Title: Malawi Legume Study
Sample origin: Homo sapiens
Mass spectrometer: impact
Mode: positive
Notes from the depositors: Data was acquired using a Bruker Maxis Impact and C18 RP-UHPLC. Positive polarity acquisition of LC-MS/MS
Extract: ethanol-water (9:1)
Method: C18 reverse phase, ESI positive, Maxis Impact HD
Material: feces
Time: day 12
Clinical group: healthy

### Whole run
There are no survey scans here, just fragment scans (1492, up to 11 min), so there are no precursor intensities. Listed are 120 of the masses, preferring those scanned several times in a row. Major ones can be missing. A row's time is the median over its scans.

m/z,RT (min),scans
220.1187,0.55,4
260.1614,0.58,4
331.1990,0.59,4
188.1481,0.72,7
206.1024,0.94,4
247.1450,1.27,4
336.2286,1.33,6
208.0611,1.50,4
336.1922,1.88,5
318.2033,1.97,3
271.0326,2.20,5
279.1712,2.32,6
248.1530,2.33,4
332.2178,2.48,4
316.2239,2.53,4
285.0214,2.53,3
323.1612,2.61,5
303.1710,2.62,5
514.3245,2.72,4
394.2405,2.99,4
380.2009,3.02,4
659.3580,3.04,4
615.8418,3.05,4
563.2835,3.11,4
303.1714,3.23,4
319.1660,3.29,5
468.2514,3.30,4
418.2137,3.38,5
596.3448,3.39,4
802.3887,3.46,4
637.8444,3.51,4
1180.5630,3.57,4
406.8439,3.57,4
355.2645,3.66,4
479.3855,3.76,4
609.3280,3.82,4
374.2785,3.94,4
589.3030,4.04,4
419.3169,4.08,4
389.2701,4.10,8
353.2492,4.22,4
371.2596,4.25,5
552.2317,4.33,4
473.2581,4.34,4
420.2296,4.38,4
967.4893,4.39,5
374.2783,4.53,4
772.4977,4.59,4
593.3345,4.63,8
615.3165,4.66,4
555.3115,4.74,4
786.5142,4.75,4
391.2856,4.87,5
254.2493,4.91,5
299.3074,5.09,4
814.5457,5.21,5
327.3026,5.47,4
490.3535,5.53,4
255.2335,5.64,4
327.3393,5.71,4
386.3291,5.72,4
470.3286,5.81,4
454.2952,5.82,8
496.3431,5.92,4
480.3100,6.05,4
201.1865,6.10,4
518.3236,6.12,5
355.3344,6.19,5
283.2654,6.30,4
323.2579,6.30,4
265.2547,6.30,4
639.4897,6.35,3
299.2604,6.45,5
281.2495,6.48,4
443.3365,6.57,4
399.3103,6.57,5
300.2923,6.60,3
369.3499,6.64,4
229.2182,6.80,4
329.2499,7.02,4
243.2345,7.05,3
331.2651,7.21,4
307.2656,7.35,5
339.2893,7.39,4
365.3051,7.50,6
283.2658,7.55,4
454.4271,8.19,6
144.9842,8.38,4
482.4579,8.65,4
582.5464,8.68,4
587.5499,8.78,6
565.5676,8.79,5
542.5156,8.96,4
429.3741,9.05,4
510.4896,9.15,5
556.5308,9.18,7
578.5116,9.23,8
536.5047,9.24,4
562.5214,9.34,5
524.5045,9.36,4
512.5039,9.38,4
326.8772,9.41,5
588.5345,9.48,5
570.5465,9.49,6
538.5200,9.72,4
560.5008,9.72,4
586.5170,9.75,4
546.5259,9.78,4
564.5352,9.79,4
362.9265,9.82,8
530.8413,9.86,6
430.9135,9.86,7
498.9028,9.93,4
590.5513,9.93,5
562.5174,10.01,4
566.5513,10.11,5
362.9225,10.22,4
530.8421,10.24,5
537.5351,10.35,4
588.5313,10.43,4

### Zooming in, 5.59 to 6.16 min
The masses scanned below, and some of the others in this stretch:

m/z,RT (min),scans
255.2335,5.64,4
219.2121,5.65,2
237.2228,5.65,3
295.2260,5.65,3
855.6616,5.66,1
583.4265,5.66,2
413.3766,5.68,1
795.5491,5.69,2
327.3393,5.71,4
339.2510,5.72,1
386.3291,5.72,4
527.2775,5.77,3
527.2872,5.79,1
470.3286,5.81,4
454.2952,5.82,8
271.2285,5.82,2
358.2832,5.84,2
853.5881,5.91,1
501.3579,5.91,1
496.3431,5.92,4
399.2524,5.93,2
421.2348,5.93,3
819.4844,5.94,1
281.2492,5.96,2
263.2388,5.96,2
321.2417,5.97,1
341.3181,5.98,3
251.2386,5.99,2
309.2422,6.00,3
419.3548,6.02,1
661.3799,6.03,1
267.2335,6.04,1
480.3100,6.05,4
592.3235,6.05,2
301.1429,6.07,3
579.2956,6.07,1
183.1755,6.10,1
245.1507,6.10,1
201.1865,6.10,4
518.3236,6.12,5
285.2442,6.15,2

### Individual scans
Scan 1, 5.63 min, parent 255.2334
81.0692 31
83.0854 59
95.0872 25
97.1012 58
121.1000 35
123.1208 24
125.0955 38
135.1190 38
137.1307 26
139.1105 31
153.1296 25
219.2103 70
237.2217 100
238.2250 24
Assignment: Composition C16H31O2+; not identified further.
Assigned peaks: 81.0692 = C6H9+; 83.0854 = C6H11+; 95.0872 = C7H11+; 97.1012 = C7H13+; 125.0955 = C8H13O+; 135.1190 = C10H15+; 153.1296 = C10H17O+; 219.2103 = C16H27+ (loss of 2 H2O); 237.2217 = C16H29O+ (loss of H2O)

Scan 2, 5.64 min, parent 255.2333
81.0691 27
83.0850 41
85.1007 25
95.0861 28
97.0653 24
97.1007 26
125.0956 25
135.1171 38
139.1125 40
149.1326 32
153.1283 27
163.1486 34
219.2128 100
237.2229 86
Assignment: Composition C16H31O2+; not identified further.
Assigned peaks: 81.0691 = C6H9+; 83.0850 = C6H11+; 85.1007 = C6H13+; 95.0861 = C7H11+; 97.0653 = C6H9O+; 97.1007 = C7H13+; 125.0956 = C8H13O+; 135.1171 = C10H15+; 139.1125 = C9H15O+; 153.1283 = C10H17O+; 219.2128 = C16H27+ (loss of 2 H2O); 237.2229 = C16H29O+ (loss of H2O)

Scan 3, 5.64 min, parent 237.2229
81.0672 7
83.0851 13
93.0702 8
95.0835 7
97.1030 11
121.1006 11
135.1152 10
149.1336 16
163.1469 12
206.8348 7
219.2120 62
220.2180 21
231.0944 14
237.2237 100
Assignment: Composition C16H29O+; not identified further.
Assigned peaks: 83.0851 = C6H11+; 93.0702 = C7H9+; 97.1030 = C7H13+; 121.1006 = C9H13+; 149.1336 = C11H17+ (loss of C5H12O); 219.2120 = C16H27+ (loss of H2O); 237.2237 = C16H29O+ precursor

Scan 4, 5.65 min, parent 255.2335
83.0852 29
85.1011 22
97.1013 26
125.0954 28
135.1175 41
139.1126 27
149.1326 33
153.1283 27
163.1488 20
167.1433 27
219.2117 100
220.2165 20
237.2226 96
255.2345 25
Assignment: Composition C16H31O2+; not identified further.
Assigned peaks: 83.0852 = C6H11+; 85.1011 = C6H13+; 97.1013 = C7H13+; 125.0954 = C8H13O+; 135.1175 = C10H15+; 139.1126 = C9H15O+; 153.1283 = C10H17O+; 167.1433 = C11H19O+ (loss of C5H12O); 219.2117 = C16H27+ (loss of 2 H2O); 237.2226 = C16H29O+ (loss of H2O); 255.2345 = C16H31O2+ precursor

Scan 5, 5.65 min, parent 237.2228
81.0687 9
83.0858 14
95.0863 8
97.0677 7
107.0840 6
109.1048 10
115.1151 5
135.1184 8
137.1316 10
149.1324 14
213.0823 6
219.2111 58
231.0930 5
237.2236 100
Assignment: Composition C16H29O+; not identified further.
Assigned peaks: 81.0687 = C6H9+; 83.0858 = C6H11+; 95.0863 = C7H11+; 135.1184 = C10H15+; 137.1316 = C10H17+; 149.1324 = C11H17+ (loss of C5H12O); 219.2111 = C16H27+ (loss of H2O); 237.2236 = C16H29O+ precursor

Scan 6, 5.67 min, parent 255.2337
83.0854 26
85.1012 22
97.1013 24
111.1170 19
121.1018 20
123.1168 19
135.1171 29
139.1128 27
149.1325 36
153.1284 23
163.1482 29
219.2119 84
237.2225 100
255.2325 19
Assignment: Composition C16H31O2+; not identified further.
Assigned peaks: 83.0854 = C6H11+; 85.1012 = C6H13+; 97.1013 = C7H13+; 111.1170 = C8H15+; 121.1018 = C9H13+; 123.1168 = C9H15+; 135.1171 = C10H15+; 139.1128 = C9H15O+; 153.1284 = C10H17O+; 219.2119 = C16H27+ (loss of 2 H2O); 237.2225 = C16H29O+ (loss of H2O); 255.2325 = C16H31O2+ precursor

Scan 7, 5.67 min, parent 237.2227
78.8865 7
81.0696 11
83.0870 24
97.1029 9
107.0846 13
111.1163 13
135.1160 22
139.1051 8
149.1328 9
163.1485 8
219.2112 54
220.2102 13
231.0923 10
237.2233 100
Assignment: Composition C16H29O+; not identified further.
Assigned peaks: 81.0696 = C6H9+; 83.0870 = C6H11+; 97.1029 = C7H13+; 107.0846 = C8H11+; 111.1163 = C8H15+; 135.1160 = C10H15+; 149.1328 = C11H17+ (loss of C5H12O); 163.1485 = C12H19+ (loss of C4H10O); 219.2112 = C16H27+ (loss of H2O); 237.2233 = C16H29O+ precursor

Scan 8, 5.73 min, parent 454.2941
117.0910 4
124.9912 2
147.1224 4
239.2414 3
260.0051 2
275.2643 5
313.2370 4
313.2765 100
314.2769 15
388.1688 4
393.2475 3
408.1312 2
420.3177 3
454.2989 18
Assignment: Level 3: LPE 16:0 | C21H44NO7P | [M+H]+.
Assigned peaks: 313.2765 = C19H37O3+; 454.2989 = C21H45NO7P+ precursor

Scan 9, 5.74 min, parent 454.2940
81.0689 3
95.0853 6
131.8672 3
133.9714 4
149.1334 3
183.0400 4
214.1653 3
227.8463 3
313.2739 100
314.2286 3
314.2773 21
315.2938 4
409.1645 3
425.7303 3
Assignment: LPE 16:0, C21H44NO7P, [M+H]+; lysophosphatidylethanolamine by its class-specific fragments. Branching and the place of the chain on the backbone are not determined.
Assigned peaks: 95.0853 = C7H11+; 313.2739 = C19H37O3+; 315.2938 = C19H39O3+

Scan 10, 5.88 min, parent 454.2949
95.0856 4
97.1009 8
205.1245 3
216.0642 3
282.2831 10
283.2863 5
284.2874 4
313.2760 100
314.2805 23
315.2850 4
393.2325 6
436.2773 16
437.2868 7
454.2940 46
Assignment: Level 3: LPE 16:0 | C21H44NO7P | [M+H]+. The spectrum gives chain length, not branching or attachment site.
Assigned peaks: 97.1009 = C7H13+; 282.2831 = C18H36NO+; 313.2760 = C19H37O3+; 454.2940 = C21H45NO7P+ precursor

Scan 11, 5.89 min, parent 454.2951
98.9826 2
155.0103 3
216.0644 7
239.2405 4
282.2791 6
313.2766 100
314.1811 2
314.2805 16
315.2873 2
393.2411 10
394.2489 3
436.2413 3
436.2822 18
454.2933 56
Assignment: [M+H]+ of LPE 16:0, C21H44NO7P (rule-based lipid annotation). The spectrum gives chain length, not branching or attachment site.
Assigned peaks: 282.2791 = C18H36NO+; 313.2766 = C19H37O3+; 393.2411 = C19H38O6P+ (loss of C2H7NO); 436.2822 = C21H43NO6P+ (loss of H2O); 454.2933 = C21H45NO7P+ precursor

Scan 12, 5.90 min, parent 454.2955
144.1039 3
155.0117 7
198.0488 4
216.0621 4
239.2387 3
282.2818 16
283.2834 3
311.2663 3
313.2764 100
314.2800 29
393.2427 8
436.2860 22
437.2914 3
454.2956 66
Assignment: Level 3: LPE 16:0 | C21H44NO7P | [M+H]+. Branching and the place of the chain on the backbone are not determined.
Assigned peaks: 155.0117 = C3H8O5P+; 282.2818 = C18H36NO+; 313.2764 = C19H37O3+; 393.2427 = C19H38O6P+ (loss of C2H7NO); 436.2860 = C21H43NO6P+ (loss of H2O); 454.2956 = C21H45NO7P+ precursor

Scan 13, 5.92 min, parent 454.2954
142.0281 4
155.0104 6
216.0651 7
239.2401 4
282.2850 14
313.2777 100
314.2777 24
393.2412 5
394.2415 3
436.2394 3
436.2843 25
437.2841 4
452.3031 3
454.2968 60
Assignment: Lipid: LPE 16:0 (C21H44NO7P, [M+H]+).
Assigned peaks: 155.0104 = C3H8O5P+; 239.2401 = C16H31O+; 313.2777 = C19H37O3+; 393.2412 = C19H38O6P+ (loss of C2H7NO); 436.2843 = C21H43NO6P+ (loss of H2O); 454.2968 = C21H45NO7P+ precursor

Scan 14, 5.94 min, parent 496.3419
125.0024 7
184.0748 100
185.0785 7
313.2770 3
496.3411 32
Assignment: Composition C24H51NO7P+; not identified further. Likely class: Glycerophospholipids.

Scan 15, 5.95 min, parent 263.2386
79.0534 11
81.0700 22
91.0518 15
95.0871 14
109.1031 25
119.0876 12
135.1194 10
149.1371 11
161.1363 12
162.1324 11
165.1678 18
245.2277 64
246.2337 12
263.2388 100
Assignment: Composition C18H31O+; not identified further.
Assigned peaks: 79.0534 = C6H7+; 81.0700 = C6H9+; 95.0871 = C7H11+; 109.1031 = C8H13+; 119.0876 = C9H11+; 245.2277 = C18H29+ (loss of H2O); 263.2388 = C18H31O+ precursor

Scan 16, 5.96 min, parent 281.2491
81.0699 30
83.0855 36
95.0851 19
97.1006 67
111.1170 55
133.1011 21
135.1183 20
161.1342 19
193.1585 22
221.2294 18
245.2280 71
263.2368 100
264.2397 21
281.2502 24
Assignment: C18H33O2+; most likely C18H32O2 as [M+H]+. No structure assigned.
Assigned peaks: 81.0699 = C6H9+; 83.0855 = C6H11+; 95.0851 = C7H11+; 97.1006 = C7H13+; 111.1170 = C8H15+; 133.1011 = C10H13+; 135.1183 = C10H15+; 193.1585 = C13H21O+ (loss of C5H12O); 221.2294 = C16H29+ (loss of C2H4O2); 245.2280 = C18H29+ (loss of 2 H2O); 263.2368 = C18H31O+ (loss of H2O); 281.2502 = C18H33O2+ precursor

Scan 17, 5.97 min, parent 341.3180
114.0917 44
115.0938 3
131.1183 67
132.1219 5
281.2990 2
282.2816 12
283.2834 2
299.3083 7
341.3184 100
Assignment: C20H41N2O2+; most likely C20H40N2O2 as [M+H]+. No structure assigned. Likely class: Carboximidic acids and derivatives.
Assigned peaks: 114.0917 = C6H12NO+; 131.1183 = C6H15N2O+; 282.2816 = C18H36NO+ (loss of C2H5NO); 299.3083 = C18H39N2O+ (loss of C2H2O); 341.3184 = C20H41N2O2+ precursor
Possible structures for C20H40N2O2 [M+H]+ (probability): 0.09 N-Acetyl-Myristoyl-Putrescine, CCCCCCCCCCCCCC(=O)NCCCCNC(C)=O (in silico); 0.91 other

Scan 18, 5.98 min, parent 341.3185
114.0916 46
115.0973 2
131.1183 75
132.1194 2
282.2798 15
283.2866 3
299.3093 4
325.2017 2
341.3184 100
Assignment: C20H41N2O2+; most likely C20H40N2O2 as [M+H]+. No structure assigned.
Assigned peaks: 114.0916 = C6H12NO+; 131.1183 = C6H15N2O+; 282.2798 = C18H36NO+ (loss of C2H5NO); 299.3093 = C18H39N2O+ (loss of C2H2O); 341.3184 = C20H41N2O2+ precursor
Possible structures for C20H40N2O2 [M+H]+ (probability): 0.09 N-Acetyl-Myristoyl-Putrescine, CCCCCCCCCCCCCC(=O)NCCCCNC(C)=O (in silico); 0.91 other

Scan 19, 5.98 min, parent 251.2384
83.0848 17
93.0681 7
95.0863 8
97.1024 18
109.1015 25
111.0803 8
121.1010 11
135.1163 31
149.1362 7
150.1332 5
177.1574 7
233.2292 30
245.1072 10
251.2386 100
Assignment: Composition C17H31O+; not identified further.
Assigned peaks: 83.0848 = C6H11+; 95.0863 = C7H11+; 97.1024 = C7H13+; 109.1015 = C8H13+; 111.0803 = C7H11O+; 121.1010 = C9H13+; 135.1163 = C10H15+; 233.2292 = C17H29+ (loss of H2O); 251.2386 = C17H31O+ precursor

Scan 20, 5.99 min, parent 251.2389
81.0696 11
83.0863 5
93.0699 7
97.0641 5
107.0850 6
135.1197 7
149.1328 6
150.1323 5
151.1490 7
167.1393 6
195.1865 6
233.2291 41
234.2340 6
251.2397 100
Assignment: Composition C17H31O+; not identified further.
Assigned peaks: 81.0696 = C6H9+; 83.0863 = C6H11+; 93.0699 = C7H9+; 97.0641 = C6H9O+; 107.0850 = C8H11+; 149.1328 = C11H17+; 151.1490 = C11H19+; 233.2291 = C17H29+ (loss of H2O); 251.2397 = C17H31O+ precursor

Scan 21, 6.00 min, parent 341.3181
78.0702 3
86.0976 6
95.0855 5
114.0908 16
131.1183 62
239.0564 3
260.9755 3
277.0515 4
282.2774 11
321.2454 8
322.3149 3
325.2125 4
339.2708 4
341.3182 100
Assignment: C20H41N2O2+; most likely C20H40N2O2 as [M+H]+. No structure assigned.
Assigned peaks: 86.0976 = C5H12N+; 95.0855 = C7H11+; 114.0908 = C6H12NO+; 131.1183 = C6H15N2O+; 341.3182 = C20H41N2O2+ precursor
Possible structures for C20H40N2O2 [M+H]+ (probability): 0.06 N-(6-amino-6-oxohexyl)tetradecanamide, CCCCCCCCCCCCCC(=O)NCCCCCC(N)=O; 0.05 N-Acetyl-Myristoyl-Putrescine, CCCCCCCCCCCCCC(=O)NCCCCNC(C)=O (in silico); 0.89 other

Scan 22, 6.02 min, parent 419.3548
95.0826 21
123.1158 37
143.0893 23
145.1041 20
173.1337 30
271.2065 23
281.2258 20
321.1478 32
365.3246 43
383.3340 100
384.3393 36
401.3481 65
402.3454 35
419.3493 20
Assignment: Ion formula probably C27H47O3+.

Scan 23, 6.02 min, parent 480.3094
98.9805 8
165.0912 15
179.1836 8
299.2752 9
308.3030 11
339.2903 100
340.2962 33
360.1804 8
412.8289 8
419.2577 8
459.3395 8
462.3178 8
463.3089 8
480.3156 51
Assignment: [M+H]+ of LPE 18:1, C23H46NO7P (rule-based lipid annotation). Double-bond position and branching are not determined.
Assigned peaks: 165.0912 = C10H13O2+; 299.2752 = C22H35+; 339.2903 = C21H39O3+; 419.2577 = C21H40O6P+ (loss of C2H7NO); 480.3156 = C23H47NO7P+ precursor

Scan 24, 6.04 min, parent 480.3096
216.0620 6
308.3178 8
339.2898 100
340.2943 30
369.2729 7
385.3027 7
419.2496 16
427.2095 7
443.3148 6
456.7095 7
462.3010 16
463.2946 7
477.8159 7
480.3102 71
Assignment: Fragments are those of a lysophosphatidylethanolamine. Mass fits LPE 18:1, C23H46NO7P, as [M+H]+.
Assigned peaks: 216.0620 = C5H15NO6P+; 339.2898 = C21H39O3+; 462.3010 = C23H45NO6P+ (loss of H2O); 480.3102 = C23H47NO7P+ precursor

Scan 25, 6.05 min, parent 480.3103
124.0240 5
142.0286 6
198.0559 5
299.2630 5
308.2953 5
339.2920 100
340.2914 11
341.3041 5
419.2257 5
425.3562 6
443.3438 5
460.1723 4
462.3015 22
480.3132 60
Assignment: LPE 18:1, C23H46NO7P, [M+H]+; lysophosphatidylethanolamine by its class-specific fragments.
Assigned peaks: 308.2953 = C20H38NO+; 339.2920 = C21H39O3+; 341.3041 = C21H41O3+; 462.3015 = C23H45NO6P+ (loss of H2O); 480.3132 = C23H47NO7P+ precursor

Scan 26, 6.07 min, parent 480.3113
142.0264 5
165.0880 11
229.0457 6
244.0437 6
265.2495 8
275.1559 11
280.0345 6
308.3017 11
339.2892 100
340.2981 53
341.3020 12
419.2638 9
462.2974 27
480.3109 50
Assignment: Level 3: LPE 18:1 | C23H46NO7P | [M+H]+.
Assigned peaks: 142.0264 = C2H9NO4P+; 339.2892 = C21H39O3+; 462.2974 = C23H45NO6P+ (loss of H2O); 480.3109 = C23H47NO7P+ precursor

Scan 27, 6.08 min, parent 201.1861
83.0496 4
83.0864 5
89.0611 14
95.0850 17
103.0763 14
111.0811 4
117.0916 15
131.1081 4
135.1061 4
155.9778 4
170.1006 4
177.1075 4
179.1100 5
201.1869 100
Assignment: Composition C12H25O2+; not identified further.
Assigned peaks: 83.0496 = C5H7O+; 83.0864 = C6H11+; 95.0850 = C7H11+; 103.0763 = C5H11O2+ (loss of C7H14); 117.0916 = C6H13O2+ (loss of C6H12); 131.1081 = C7H15O2+ (loss of C5H10); 201.1869 = C12H25O2+ precursor
Possible structures for C12H24O2 [M+H]+ (probability): 0.26 Dodecanoic acid, CCCCCCCCCCCC(=O)O; 0.10 Methyl undecanoate, CCCCCCCCCCC(=O)OC; 0.64 other

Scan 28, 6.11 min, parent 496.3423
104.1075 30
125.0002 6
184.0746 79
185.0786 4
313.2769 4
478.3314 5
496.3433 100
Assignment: Level 3: LPC 16:0 | C24H50NO7P | [M+H]+.
Assigned peaks: 104.1075 = C5H14NO+; 125.0002 = C2H6O4P+; 184.0746 = C5H15NO4P+; 313.2769 = C19H37O3+; 478.3314 = C24H49NO6P+ (loss of H2O); 496.3433 = C24H51NO7P+ precursor

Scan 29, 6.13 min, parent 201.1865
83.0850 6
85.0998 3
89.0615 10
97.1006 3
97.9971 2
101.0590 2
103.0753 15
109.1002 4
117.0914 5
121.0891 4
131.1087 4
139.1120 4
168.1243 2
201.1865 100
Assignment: Composition C12H25O2+; not identified further.
Assigned peaks: 83.0850 = C6H11+; 97.1006 = C7H13+; 101.0590 = C5H9O2+; 103.0753 = C5H11O2+ (loss of C7H14); 109.1002 = C8H13+; 117.0914 = C6H13O2+ (loss of C6H12); 131.1087 = C7H15O2+ (loss of C5H10); 139.1120 = C9H15O+; 201.1865 = C12H25O2+ precursor

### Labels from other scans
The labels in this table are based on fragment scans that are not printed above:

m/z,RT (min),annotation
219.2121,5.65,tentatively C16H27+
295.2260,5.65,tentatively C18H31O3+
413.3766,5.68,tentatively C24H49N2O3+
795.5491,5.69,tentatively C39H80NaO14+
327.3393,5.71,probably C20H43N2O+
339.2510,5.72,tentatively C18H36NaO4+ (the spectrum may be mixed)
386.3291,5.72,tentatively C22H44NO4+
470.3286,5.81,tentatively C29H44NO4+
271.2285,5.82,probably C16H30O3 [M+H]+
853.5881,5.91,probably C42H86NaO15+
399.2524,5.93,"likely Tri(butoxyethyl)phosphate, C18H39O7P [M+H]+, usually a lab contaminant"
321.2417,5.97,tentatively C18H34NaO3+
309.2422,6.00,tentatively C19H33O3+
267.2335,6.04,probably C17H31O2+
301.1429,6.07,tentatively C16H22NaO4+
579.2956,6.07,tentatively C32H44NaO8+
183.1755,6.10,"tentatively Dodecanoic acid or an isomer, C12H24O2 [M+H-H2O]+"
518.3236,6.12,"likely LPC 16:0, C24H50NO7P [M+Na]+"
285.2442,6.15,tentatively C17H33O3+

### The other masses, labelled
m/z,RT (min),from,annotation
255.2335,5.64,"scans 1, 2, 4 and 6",C16H31O2+
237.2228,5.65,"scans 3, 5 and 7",C16H29O+
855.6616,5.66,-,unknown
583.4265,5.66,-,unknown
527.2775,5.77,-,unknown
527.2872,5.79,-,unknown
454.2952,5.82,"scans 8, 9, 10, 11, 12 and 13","LPE 16:0, C21H44NO7P [M+H]+"
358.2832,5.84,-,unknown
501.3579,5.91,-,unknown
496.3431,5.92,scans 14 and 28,"LPC 16:0, C24H50NO7P [M+H]+"
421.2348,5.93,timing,"probably [M+Na]+ of the molecule that gives 399.2524 (likely Tri(butoxyethyl)phosphate), usually a lab contaminant"
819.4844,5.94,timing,"probably [2M+Na]+ of the molecule that gives 399.2524 (likely Tri(butoxyethyl)phosphate), usually a lab contaminant"
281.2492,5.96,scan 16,probably C18H32O2 [M+H]+
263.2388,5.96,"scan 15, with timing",probably [M+H-H2O]+ of the molecule that gives 281.2492 (C18H32O2)
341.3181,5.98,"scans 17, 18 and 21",probably C20H40N2O2 [M+H]+
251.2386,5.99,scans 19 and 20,C17H31O+
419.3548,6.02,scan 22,tentatively C27H47O3+
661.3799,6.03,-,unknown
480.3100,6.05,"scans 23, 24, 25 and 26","LPE 18:1, C23H46NO7P [M+H]+"
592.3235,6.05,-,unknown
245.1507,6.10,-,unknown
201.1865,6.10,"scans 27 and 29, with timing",probably [M+H]+ of the molecule that gives 183.1755 (tentatively Dodecanoic acid or an isomer)

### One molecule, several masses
- At 5.93 min, 3 masses probably come from one molecule, likely Tri(butoxyethyl)phosphate (C18H39O7P), usually a lab contaminant: 399.2524 [M+H]+, 421.2348 [M+Na]+ and 819.4844 [2M+Na]+.
- At 5.96 min, 2 masses probably come from one molecule, C18H32O2: 281.2492 [M+H]+ and 263.2388 [M+H-H2O]+.
- At 6.10 min, 2 masses probably come from one molecule, tentatively Dodecanoic acid or an isomer (C12H24O2): 183.1755 [M+H-H2O]+ and 201.1865 [M+H]+.